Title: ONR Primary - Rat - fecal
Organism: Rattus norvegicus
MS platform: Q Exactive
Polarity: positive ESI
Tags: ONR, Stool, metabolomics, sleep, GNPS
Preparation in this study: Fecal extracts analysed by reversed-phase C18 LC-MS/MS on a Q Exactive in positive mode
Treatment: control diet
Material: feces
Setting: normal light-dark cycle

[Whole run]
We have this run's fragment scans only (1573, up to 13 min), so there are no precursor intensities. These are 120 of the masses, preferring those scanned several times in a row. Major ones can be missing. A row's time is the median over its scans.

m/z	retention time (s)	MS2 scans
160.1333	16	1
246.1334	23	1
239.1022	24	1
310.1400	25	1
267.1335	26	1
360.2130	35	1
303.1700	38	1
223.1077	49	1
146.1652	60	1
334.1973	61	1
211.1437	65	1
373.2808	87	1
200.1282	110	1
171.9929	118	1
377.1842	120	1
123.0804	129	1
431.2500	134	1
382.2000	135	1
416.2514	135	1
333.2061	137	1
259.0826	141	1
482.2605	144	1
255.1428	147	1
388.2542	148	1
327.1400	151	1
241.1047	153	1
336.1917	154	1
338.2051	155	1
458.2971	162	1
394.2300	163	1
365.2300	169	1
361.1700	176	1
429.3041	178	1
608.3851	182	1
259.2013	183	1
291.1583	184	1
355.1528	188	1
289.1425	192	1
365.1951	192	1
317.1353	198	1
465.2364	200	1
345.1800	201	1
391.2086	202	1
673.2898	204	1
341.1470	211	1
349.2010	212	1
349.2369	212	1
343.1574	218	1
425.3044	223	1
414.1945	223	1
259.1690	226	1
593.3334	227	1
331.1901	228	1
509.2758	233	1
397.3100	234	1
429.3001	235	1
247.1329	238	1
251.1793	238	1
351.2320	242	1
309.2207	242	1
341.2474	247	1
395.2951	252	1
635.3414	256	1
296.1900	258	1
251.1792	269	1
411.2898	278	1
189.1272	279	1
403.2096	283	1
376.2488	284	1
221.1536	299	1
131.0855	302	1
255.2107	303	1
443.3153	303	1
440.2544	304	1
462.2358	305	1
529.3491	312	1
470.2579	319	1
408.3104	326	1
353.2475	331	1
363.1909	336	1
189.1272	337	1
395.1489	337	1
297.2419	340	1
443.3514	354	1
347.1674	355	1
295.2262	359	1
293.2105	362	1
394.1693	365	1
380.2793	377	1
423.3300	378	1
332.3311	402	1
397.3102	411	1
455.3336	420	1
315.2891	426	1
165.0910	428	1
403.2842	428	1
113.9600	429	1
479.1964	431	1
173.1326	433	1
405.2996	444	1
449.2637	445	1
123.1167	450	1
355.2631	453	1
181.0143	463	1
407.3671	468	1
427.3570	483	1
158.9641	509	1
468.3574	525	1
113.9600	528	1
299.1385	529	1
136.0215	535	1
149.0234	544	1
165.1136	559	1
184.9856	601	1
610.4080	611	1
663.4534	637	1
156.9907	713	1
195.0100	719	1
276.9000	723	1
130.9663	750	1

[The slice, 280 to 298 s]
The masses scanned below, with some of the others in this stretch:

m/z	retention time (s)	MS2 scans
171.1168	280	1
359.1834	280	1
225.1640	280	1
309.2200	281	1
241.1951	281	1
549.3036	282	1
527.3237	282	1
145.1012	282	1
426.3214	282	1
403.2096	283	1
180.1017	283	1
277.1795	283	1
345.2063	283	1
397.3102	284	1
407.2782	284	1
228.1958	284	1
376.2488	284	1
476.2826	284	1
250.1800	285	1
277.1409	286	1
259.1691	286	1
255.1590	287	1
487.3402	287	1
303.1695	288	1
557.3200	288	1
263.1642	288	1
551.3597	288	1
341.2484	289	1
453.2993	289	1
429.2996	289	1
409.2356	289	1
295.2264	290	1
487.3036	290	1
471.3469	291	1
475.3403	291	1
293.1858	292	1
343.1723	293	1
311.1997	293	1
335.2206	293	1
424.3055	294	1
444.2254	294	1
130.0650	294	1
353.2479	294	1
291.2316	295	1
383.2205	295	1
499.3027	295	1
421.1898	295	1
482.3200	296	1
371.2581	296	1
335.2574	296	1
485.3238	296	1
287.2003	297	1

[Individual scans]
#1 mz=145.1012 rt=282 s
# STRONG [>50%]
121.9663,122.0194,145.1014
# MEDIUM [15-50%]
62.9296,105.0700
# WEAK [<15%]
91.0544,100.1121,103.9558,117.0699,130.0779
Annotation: The ion is C11H13+. A better scan would help confirm this. Much of the strong signal is not assigned to this ion.

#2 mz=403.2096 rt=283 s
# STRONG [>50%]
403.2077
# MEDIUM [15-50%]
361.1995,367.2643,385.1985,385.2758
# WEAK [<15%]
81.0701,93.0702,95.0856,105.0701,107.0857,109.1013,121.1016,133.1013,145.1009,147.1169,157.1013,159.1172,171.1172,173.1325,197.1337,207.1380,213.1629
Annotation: C21H32NaO6+; most likely C21H32O6 as [M+Na]+. No structure assigned. (p = 0.74).
Peak formulas, by exact mass:
81.0701: C6H9+
93.0702: C7H9+
95.0856: C7H11+
105.0701: C8H9+
107.0857: C8H11+
109.1013: C8H13+
121.1016: C9H13+
133.1013: C10H13+
145.1009: C11H13+
147.1169: C11H15+
157.1013: C12H13+
159.1172: C12H15+
171.1172: C13H15+
173.1325: C13H17+
197.1337: C15H17+
207.1380: C13H19O2+
361.1995: C19H30NaO5+
385.1985: C21H30NaO5+
403.2077: precursor

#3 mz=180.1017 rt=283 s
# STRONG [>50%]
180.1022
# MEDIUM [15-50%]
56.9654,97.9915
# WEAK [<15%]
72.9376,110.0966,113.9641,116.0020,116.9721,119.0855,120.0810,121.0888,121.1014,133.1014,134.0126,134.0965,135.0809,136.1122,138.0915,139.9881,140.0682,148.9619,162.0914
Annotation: The ion is C10H14NO2+.

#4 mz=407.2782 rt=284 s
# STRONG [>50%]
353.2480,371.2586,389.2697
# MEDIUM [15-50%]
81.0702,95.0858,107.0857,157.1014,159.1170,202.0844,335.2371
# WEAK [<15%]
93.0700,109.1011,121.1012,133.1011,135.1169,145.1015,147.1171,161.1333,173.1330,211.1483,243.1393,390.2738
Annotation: C24H39O5+; most likely C24H38O5 as [M+H]+. No structure assigned. (p = 0.82). Class: Steroids and steroid derivatives.
Ranked candidates for C24H38O5 [M+H]+:
CC(CCC(=O)O)C1CCC2C3C(=O)C(O)C4CC(O)CCC4(C)C3CCC12C: 0.05
3alpha,12beta-Dihydroxy-11-oxo-5beta-cholan-24-oic Acid, CC(CCC(=O)O)C1CCC2C3CCC4CC(O)CCC4(C)C3C(=O)C(O)C12C: 0.04
CC(CCC(=O)O)C1CCC2C3C(=O)CC4CC(O)CCC4(C)C3C(O)CC12C: 0.03
CC12CCC(O)CC1C(=O)CC1C2CCC2(C)C(C(CO)CCC(=O)O)CCC12 (in silico): 0.03
other: 0.85
Peak formulas, by exact mass:
81.0702: C6H9+
93.0700: C7H9+
95.0858: C7H11+
107.0857: C8H11+
109.1011: C8H13+
121.1012: C9H13+
133.1011: C10H13+
135.1169: C10H15+
145.1015: C11H13+
147.1171: C11H15+
157.1014: C12H13+
159.1170: C12H15+
161.1333: C12H17+
173.1330: C13H17+
211.1483: C16H19+
335.2371: C24H31O+
353.2480: C24H33O2+
371.2586: C24H35O3+
389.2697: C24H37O4+

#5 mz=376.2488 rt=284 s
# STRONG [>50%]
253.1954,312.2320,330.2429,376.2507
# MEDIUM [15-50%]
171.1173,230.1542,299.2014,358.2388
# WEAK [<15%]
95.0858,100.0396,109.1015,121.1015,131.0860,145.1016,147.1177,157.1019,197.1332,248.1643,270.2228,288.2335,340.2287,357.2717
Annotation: C22H34NO4+; most likely C22H33NO4 as [M+H]+. No structure assigned. (p = 0.82).
Peak formulas, by exact mass:
95.0858: C7H11+
100.0396: C4H6NO2+
109.1015: C8H13+
121.1015: C9H13+
131.0860: C10H11+
145.1016: C11H13+
147.1177: C11H15+
157.1019: C12H13+
171.1173: C13H15+
197.1332: C15H17+
230.1542: C15H20NO+
248.1643: C15H22NO2+
253.1954: C19H25+
270.2228: C19H28N+
288.2335: C19H30NO+
299.2014: C20H27O2+
312.2320: C21H30NO+
330.2429: C21H32NO2+
340.2287: C22H30NO2+
358.2388: C22H32NO3+
376.2507: precursor

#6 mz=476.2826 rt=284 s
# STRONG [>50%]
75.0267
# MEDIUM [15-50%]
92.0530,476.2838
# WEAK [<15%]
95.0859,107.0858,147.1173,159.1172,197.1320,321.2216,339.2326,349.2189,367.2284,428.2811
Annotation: C27H42NO4S+; most likely C27H41NO4S as [M+H]+. No structure assigned. (p = 0.91). Class: Steroids and steroid derivatives.
Ranked candidates for C27H41NO4S [M+H]+:
CSCCNC(=O)CCC(C)C1CCC2C3CC(=O)C4CC(=O)CCC4(C)C3CC(=O)C12C (in silico): 0.17
CSCCNC(=O)CCC(C)C1CCC2C3C(=O)CC4CC(=O)CCC4(C)C3CC(=O)C12C (in silico): 0.06
other: 0.77
Peak formulas, by exact mass:
75.0267: C3H7S+
92.0530: C3H10NS+
159.1172: C12H15+
321.2216: C23H29O+
339.2326: C23H31O2+
349.2189: C21H33O2S+
367.2284: C24H31O3+
428.2811: C26H38NO4+
476.2838: precursor

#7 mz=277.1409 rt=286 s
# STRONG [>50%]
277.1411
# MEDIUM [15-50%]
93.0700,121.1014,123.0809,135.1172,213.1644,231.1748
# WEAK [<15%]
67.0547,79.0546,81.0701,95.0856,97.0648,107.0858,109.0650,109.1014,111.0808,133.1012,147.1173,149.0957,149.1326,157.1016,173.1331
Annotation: C14H22NaO4+; most likely C14H22O4 as [M+Na]+. No structure assigned. (p = 0.80).
Peak formulas, by exact mass:
67.0547: C5H7+
79.0546: C6H7+
81.0701: C6H9+
93.0700: C7H9+
95.0856: C7H11+
97.0648: C6H9O+
107.0858: C8H11+
109.0650: C7H9O+
109.1014: C8H13+
111.0808: C7H11O+
121.1014: C9H13+
123.0809: C8H11O+
133.1012: C10H13+
135.1172: C10H15+
147.1173: C11H15+
149.0957: C10H13O+
149.1326: C11H17+
157.1016: C12H13+
173.1331: C13H17+
277.1411: precursor

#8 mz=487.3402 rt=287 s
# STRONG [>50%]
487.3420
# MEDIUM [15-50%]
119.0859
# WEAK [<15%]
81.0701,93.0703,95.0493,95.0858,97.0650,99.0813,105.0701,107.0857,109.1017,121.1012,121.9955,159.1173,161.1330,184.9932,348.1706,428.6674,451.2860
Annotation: Best ion formula, uncertain: C30H47O5+. A better scan would help confirm this. (p = 0.81).
Ranked candidates for C30H46O5 [M+H]+:
CC1CC2OC3(OC(C)(C)C2O)C1C1(C)CCC24CC25CCC(=O)C(C)(C)C5CCC4C1(C)C3O: 0.07
Cimigenol-3-one, CC1CC2OC3(OC2C(C)(C)O)C1C1(C)CCC24CC25CCC(=O)C(C)(C)C5CCC4C1(C)C3O: 0.03
other: 0.90
Peak formulas, by exact mass:
81.0701: C6H9+
93.0703: C7H9+
95.0493: C6H7O+
95.0858: C7H11+
97.0650: C6H9O+
99.0813: C6H11O+
105.0701: C8H9+
107.0857: C8H11+
109.1017: C8H13+
119.0859: C9H11+
121.1012: C9H13+
159.1173: C12H15+
161.1330: C12H17+
487.3420: precursor

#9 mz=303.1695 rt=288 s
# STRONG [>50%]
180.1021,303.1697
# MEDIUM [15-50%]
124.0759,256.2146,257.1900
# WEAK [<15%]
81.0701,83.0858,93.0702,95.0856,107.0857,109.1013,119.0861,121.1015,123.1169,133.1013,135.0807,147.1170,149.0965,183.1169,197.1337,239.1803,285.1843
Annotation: C17H23N2O3+; most likely C17H22N2O3 as [M+H]+. No structure assigned. A better scan would help confirm this. (p = 0.80).
Peak formulas, by exact mass:
81.0701: C6H9+
83.0858: C6H11+
93.0702: C7H9+
95.0856: C7H11+
107.0857: C8H11+
109.1013: C8H13+
119.0861: C9H11+
121.1015: C9H13+
124.0759: C7H10NO+
133.1013: C10H13+
135.0807: C9H11O+
147.1170: C11H15+
149.0965: C10H13O+
180.1021: C10H14NO2+
183.1169: C14H15+
197.1337: C15H17+
303.1697: precursor

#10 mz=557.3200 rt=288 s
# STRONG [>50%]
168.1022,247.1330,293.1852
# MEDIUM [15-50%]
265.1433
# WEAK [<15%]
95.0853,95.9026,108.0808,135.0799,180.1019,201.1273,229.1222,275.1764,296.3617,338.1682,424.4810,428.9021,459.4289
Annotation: Fragments with one fitting formula: 108.0808 C7H10N+, 95.0853 C7H11+.

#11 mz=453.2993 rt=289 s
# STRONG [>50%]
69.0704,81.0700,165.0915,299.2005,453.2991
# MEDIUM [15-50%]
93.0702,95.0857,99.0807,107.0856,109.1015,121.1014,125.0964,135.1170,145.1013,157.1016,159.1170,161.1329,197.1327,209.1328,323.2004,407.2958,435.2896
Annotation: The ion is C29H41O4+. (p = 0.92).
Peak formulas, by exact mass:
69.0704: C5H9+
81.0700: C6H9+
93.0702: C7H9+
95.0857: C7H11+
99.0807: C6H11O+
107.0856: C8H11+
109.1015: C8H13+
121.1014: C9H13+
125.0964: C8H13O+
135.1170: C10H15+
145.1013: C11H13+
157.1016: C12H13+
159.1170: C12H15+
161.1329: C12H17+
165.0915: C10H13O2+
197.1327: C15H17+
209.1328: C16H17+
299.2005: C20H27O2+
323.2004: C22H27O2+
407.2958: C28H39O2+
435.2896: C29H39O3+
453.2991: precursor

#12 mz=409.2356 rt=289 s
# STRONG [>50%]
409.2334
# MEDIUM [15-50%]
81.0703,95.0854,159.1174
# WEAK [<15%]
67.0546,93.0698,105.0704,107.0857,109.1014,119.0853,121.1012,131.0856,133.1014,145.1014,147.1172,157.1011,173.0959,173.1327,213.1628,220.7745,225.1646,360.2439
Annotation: [M+Na]+ of C24H34O4; best candidate, uncertain: Algestone acetonide, CC(=O)C12OC(C)(C)OC1CC1C3CCC4=CC(=O)CCC4(C)C3CCC12C. A better scan would help confirm this. (p = 0.52).
Ranked candidates for C24H34O4 [M+Na]+:
Algestone acetonide, CC(=O)C12OC(C)(C)OC1CC1C3CCC4=CC(=O)CCC4(C)C3CCC12C: 0.52
CC(=O)C12OC1CC1C3CC=C4C5OC(C)(C)OC5CCC4(C)C3CCC12C: 0.06
CC(=O)C1CCC2(C)C3CC=C4C(CC(O)C(=O)C4(C)C)C3(C)C(=O)CC12C: 0.03
other: 0.39
Peak formulas, by exact mass:
67.0546: C5H7+
81.0703: C6H9+
93.0698: C7H9+
95.0854: C7H11+
105.0704: C8H9+
107.0857: C8H11+
109.1014: C8H13+
119.0853: C9H11+
121.1012: C9H13+
131.0856: C10H11+
133.1014: C10H13+
145.1014: C11H13+
147.1172: C11H15+
157.1011: C12H13+
159.1174: C12H15+
173.0959: C12H13O+
173.1327: C13H17+
225.1646: C17H21+
409.2334: precursor

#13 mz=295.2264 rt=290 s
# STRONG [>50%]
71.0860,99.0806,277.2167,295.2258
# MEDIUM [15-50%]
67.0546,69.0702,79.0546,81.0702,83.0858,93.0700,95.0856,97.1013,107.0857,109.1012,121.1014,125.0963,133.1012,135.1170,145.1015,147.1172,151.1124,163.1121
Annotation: C18H31O3+; most likely C18H30O3 as [M+H]+. No structure assigned. (p = 0.94). Class: Fatty Acyls.
Peak formulas, by exact mass:
67.0546: C5H7+
69.0702: C5H9+
71.0860: C5H11+
79.0546: C6H7+
81.0702: C6H9+
83.0858: C6H11+
93.0700: C7H9+
95.0856: C7H11+
97.1013: C7H13+
99.0806: C6H11O+
107.0857: C8H11+
109.1012: C8H13+
121.1014: C9H13+
125.0963: C8H13O+
133.1012: C10H13+
135.1170: C10H15+
145.1015: C11H13+
147.1172: C11H15+
151.1124: C10H15O+
163.1121: C11H15O+
277.2167: C18H29O2+
295.2258: precursor

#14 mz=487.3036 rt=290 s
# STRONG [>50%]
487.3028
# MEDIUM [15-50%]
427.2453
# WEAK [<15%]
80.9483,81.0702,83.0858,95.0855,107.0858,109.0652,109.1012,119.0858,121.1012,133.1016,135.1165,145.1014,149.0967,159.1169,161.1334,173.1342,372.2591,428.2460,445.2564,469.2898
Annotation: C27H44NaO6+; most likely C27H44O6 as [M+Na]+. No structure assigned. A better scan would help confirm this. (p = 0.90).
Ranked candidates for C27H44O6 [M+Na]+:
Ecdysone, CC(C(O)CCC(C)(C)O)C1CCC2(O)C3=CC(=O)C4CC(O)C(O)CC4(C)C3CCC12C: 0.29
Ponasterone A, CC(C)CCC(O)C(C)(O)C1CCC2(O)C3=CC(=O)C4CC(O)C(O)CC4(C)C3CCC12C: 0.05
CC(CCC(O)C(C)(C)O)C1CCC2C(=CC3OOCC4=C3CC(O)CC4O)CCCC21C: 0.04
CC(C)(O)CCC(O)C(C)(O)C1CCC2C3=CC(=O)C4CC(O)C(O)CC4(C)C3CCC21C: 0.03
other: 0.59
Peak formulas, by exact mass:
81.0702: C6H9+
83.0858: C6H11+
95.0855: C7H11+
107.0858: C8H11+
109.0652: C7H9O+
109.1012: C8H13+
119.0858: C9H11+
121.1012: C9H13+
133.1016: C10H13+
135.1165: C10H15+
145.1014: C11H13+
149.0967: C10H13O+
159.1169: C12H15+
161.1334: C12H17+
427.2453: C24H36NaO5+
445.2564: C24H38NaO6+
487.3028: precursor

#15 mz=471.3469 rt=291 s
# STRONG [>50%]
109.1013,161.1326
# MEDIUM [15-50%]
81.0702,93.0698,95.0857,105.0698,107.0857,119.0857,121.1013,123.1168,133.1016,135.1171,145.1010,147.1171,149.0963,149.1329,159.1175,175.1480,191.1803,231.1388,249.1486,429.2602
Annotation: Formula C30H46O4, ion [M+H]+. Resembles enoxolone (CC1(C(=O)O)CCC2(C)CCC3(C)C(=CC(=O)C4C5(C)CCC(O)C(C)(C)C5CCC43C)C2C1) but not peak for peak; possibly an isomer. Alternative with the same formula: CC1(C(=O)O)CCC2(C)CCC3(C)C(=C2C1)CC(=O)C1C2(C)CCC(O)C(C)(C)C2CCC13C. (Lipids and lipid-like molecules > Prenol lipids).
Peak formulas, by exact mass:
81.0702: C6H9+
93.0698: C7H9+
95.0857: C7H11+
105.0698: C8H9+
107.0857: C8H11+
109.1013: C8H13+
119.0857: C9H11+
121.1013: C9H13+
123.1168: C9H15+
133.1016: C10H13+
135.1171: C10H15+
145.1010: C11H13+
147.1171: C11H15+
149.0963: C10H13O+
149.1329: C11H17+
159.1175: C12H15+
161.1326: C12H17+
175.1480: C13H19+

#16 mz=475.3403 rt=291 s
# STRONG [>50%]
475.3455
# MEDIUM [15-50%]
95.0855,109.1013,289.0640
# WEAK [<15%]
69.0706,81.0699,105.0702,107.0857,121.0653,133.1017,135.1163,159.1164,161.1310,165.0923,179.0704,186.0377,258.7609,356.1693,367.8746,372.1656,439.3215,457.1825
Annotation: Fragments with one fitting formula: 159.1164 C12H15+, 133.1017 C10H13+, 121.0653 C8H9O+, 109.1013 C8H13+, 107.0857 C8H11+, 105.0702 C8H9+, 95.0855 C7H11+, 81.0699 C6H9+, 69.0706 C5H9+.

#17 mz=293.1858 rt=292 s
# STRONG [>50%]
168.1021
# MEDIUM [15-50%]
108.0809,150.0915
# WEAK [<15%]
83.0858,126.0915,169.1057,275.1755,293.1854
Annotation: The ion is C16H25N2O3+. (p = 0.98).
Peak formulas, by exact mass:
83.0858: C6H11+
108.0809: C7H10N+
126.0915: C7H12NO+
150.0915: C9H12NO+
168.1021: C9H14NO2+
275.1755: C16H23N2O2+
293.1854: precursor

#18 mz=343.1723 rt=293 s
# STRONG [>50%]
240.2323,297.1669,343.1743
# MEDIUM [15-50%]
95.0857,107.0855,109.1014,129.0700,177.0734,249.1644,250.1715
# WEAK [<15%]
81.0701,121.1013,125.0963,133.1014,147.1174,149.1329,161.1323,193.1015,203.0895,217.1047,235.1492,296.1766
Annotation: Best ion formula, uncertain: C21H27O2S+. (p = 0.58).
Peak formulas, by exact mass:
81.0701: C6H9+
95.0857: C7H11+
107.0855: C8H11+
109.1014: C8H13+
121.1013: C9H13+
125.0963: C8H13O+
129.0700: C10H9+
133.1014: C10H13+
147.1174: C11H15+
149.1329: C11H17+
161.1323: C12H17+
177.0734: C11H13S+
193.1015: C15H13+
203.0895: C13H15S+
217.1047: C14H17S+
235.1492: C18H19+
249.1644: C19H21+
250.1715: C19H22+•
296.1766: C20H24O2+•
297.1669: C20H25S+
343.1743: precursor

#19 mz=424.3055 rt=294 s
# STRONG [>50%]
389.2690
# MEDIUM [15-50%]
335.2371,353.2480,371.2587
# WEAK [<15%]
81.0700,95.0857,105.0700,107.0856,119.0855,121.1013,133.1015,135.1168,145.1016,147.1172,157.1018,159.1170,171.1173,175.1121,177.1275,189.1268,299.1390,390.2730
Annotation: [M+NH4]+ of C24H38O5; probably CC(CCC(=O)O)C1CCC2C3C(=O)C(O)C4CC(O)CCC4(C)C3CCC12C or a near isomer. (p = 0.74). Class: Steroids and steroid derivatives.
Ranked candidates for C24H38O5 [M+NH4]+:
CC(CCC(=O)O)C1CCC2C3C(=O)C(O)C4CC(O)CCC4(C)C3CCC12C: 0.11
other: 0.89
Peak formulas, by exact mass:
81.0700: C6H9+
95.0857: C7H11+
105.0700: C8H9+
107.0856: C8H11+
119.0855: C9H11+
121.1013: C9H13+
133.1015: C10H13+
135.1168: C10H15+
145.1016: C11H13+
147.1172: C11H15+
157.1018: C12H13+
159.1170: C12H15+
171.1173: C13H15+
175.1121: C12H15O+
177.1275: C12H17O+
189.1268: C13H17O+
335.2371: C24H31O+
353.2480: C24H33O2+
371.2587: C24H35O3+
389.2690: C24H37O4+

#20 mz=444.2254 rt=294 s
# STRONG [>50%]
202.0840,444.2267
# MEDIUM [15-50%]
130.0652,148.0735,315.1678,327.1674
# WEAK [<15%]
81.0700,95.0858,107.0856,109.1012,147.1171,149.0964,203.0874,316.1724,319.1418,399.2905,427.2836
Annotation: Best ion formula, uncertain: C25H31N3NaO3+. A better scan would help confirm this. (p = 0.87).
Peak formulas, by exact mass:
81.0700: C6H9+
95.0858: C7H11+
109.1012: C8H13+
130.0652: C9H8N+
147.1171: C11H15+
148.0735: C7H11NNaO+
149.0964: C10H13O+
202.0840: C10H13NNaO2+
315.1678: C16H24N2NaO3+
319.1418: C18H20N2NaO2+
327.1674: C17H24N2NaO3+
444.2267: precursor

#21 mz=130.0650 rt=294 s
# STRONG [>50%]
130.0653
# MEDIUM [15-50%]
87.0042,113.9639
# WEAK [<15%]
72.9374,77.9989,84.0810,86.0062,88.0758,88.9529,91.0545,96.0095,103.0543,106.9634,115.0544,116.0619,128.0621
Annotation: Neutral losses: HCN to 103.0543. Fragments with one fitting formula: 103.0543 C8H7+.

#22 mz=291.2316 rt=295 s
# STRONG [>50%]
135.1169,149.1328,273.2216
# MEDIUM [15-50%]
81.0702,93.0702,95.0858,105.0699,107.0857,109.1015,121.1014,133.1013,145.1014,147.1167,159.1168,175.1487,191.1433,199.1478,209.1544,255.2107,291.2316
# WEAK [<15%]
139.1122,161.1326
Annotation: C19H31O2+; most likely C19H30O2 as [M+H]+. No structure assigned. (p = 0.72).
Ranked candidates for C19H30O2 [M+H]+:
androst-5-en-3beta,17beta-diol, CC12CCC(O)CC1=CCC1C2CCC2(C)C(O)CCC12: 0.11
other: 0.89
Peak formulas, by exact mass:
81.0702: C6H9+
93.0702: C7H9+
95.0858: C7H11+
105.0699: C8H9+
107.0857: C8H11+
109.1015: C8H13+
121.1014: C9H13+
133.1013: C10H13+
135.1169: C10H15+
139.1122: C9H15O+
145.1014: C11H13+
147.1167: C11H15+
149.1328: C11H17+
159.1168: C12H15+
161.1326: C12H17+
175.1487: C13H19+
191.1433: C13H19O+
209.1544: C13H21O2+
255.2107: C19H27+
273.2216: C19H29O+
291.2316: precursor

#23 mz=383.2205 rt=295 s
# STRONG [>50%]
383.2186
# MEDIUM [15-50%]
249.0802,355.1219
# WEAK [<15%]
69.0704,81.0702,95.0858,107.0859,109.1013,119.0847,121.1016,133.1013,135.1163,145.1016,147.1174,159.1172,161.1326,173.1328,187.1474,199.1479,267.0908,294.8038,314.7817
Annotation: Fragments with one fitting formula: 173.1328 C13H17+, 161.1326 C12H17+, 159.1172 C12H15+, 147.1174 C11H15+, 145.1016 C11H13+, 133.1013 C10H13+, 121.1016 C9H13+, 109.1013 C8H13+, 107.0859 C8H11+, 95.0858 C7H11+, 81.0702 C6H9+, 69.0704 C5H9+.

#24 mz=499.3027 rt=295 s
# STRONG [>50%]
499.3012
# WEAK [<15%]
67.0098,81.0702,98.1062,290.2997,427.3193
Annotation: Best ion formula, uncertain: C28H44NaO6+.

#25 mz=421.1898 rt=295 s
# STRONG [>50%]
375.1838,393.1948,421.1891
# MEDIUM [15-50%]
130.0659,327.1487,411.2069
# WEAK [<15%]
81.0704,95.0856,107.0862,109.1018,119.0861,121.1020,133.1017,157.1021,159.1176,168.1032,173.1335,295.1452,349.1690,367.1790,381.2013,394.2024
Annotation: Neutral losses: CO to 393.1948. Fragments with one fitting formula: 159.1176 C12H15+, 133.1017 C10H13+, 119.0861 C9H11+, 109.1018 C8H13+, 107.0862 C8H11+, 95.0856 C7H11+, 81.0704 C6H9+.

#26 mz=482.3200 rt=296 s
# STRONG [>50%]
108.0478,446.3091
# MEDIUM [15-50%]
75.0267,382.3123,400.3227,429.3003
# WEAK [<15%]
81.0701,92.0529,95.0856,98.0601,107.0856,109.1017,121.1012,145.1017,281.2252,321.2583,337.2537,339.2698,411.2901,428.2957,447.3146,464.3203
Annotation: Fragments with one fitting formula: 145.1017 C11H13+, 121.1012 C9H13+, 109.1017 C8H13+, 107.0856 C8H11+, 98.0601 C5H8NO+, 95.0856 C7H11+, 81.0701 C6H9+.

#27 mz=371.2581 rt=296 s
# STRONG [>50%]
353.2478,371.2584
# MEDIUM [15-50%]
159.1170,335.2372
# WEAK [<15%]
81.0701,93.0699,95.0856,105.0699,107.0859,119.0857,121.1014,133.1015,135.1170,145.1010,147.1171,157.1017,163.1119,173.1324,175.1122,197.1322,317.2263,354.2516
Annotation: Appears at about the same time as scan 19, and together they fit one molecule, C24H38O5, as [M+NH4]+ there and [M+H-2H2O]+ here. The ion is then C24H35O3+.
Peak formulas, by exact mass:
81.0701: C6H9+
93.0699: C7H9+
95.0856: C7H11+
105.0699: C8H9+
107.0859: C8H11+
119.0857: C9H11+
121.1014: C9H13+
133.1015: C10H13+
135.1170: C10H15+
145.1010: C11H13+
147.1171: C11H15+
157.1017: C12H13+
159.1170: C12H15+
163.1119: C11H15O+
173.1324: C13H17+
175.1122: C12H15O+
197.1322: C15H17+
317.2263: C24H29+
335.2372: C24H31O+
353.2478: C24H33O2+
371.2584: precursor

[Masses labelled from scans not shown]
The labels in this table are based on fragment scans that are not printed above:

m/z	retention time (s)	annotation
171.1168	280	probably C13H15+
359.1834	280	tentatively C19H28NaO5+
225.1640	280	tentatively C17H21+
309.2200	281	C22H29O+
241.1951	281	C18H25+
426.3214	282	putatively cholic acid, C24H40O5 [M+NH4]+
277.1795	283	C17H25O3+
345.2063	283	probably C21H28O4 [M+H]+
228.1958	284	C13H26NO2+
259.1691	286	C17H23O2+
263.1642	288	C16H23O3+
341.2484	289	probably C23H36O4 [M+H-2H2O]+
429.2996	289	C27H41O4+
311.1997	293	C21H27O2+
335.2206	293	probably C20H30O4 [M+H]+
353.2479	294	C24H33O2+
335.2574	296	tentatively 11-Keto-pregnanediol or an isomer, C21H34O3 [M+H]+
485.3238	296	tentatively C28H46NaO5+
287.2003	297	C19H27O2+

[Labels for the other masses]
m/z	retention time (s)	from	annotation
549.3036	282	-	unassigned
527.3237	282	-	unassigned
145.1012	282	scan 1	probably C11H13+ (the spectrum may be mixed)
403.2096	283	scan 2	probably C21H32O6 [M+Na]+
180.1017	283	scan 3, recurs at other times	probably C10H14NO2+ (perhaps background, or a peak's tail)
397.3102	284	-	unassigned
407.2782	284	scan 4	probably C24H38O5 [M+H]+
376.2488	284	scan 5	probably C22H33NO4 [M+H]+
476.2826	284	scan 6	probably C27H41NO4S [M+H]+
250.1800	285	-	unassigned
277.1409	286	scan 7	probably C14H22O4 [M+Na]+
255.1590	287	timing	probably [M+H]+ of the molecule that gives 277.1409 (C14H22O4)
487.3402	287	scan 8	tentatively C30H47O5+
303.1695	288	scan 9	probably C17H22N2O3 [M+H]+
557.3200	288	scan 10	unassigned
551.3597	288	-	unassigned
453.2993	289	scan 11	C29H41O4+
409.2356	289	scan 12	tentatively Algestone acetonide, C24H34O4 [M+Na]+
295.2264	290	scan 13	probably C18H30O3 [M+H]+
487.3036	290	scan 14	probably C27H44O6 [M+Na]+
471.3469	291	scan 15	tentatively enoxolone or an isomer, C30H46O4 [M+H]+
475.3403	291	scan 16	unassigned
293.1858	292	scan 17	C16H25N2O3+
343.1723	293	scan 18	tentatively C21H27O2S+
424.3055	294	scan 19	likely CC(CCC(=O)O)C1CCC2C3C(=O)C(O)C4CC(O)CCC4(C)C3CCC12C or an isomer, C24H38O5 [M+NH4]+
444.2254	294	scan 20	tentatively C25H31N3NaO3+
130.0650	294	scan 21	unassigned
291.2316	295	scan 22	probably C19H30O2 [M+H]+
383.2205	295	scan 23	unassigned
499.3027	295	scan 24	tentatively C28H44NaO6+
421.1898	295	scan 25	unassigned
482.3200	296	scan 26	unassigned
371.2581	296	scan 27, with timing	probably [M+H-2H2O]+ of the molecule that gives 424.3055 (C24H38O5)

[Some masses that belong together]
- At 286 s, 2 masses probably come from one molecule, C14H22O4: 277.1409 [M+Na]+ and 255.1590 [M+H]+.
- At 294 s, 2 masses probably come from one molecule, likely CC(CCC(=O)O)C1CCC2C3C(=O)C(O)C4CC(O)CCC4(C)C3CCC12C or an isomer (C24H38O5): 424.3055 [M+NH4]+ and 371.2581 [M+H-2H2O]+.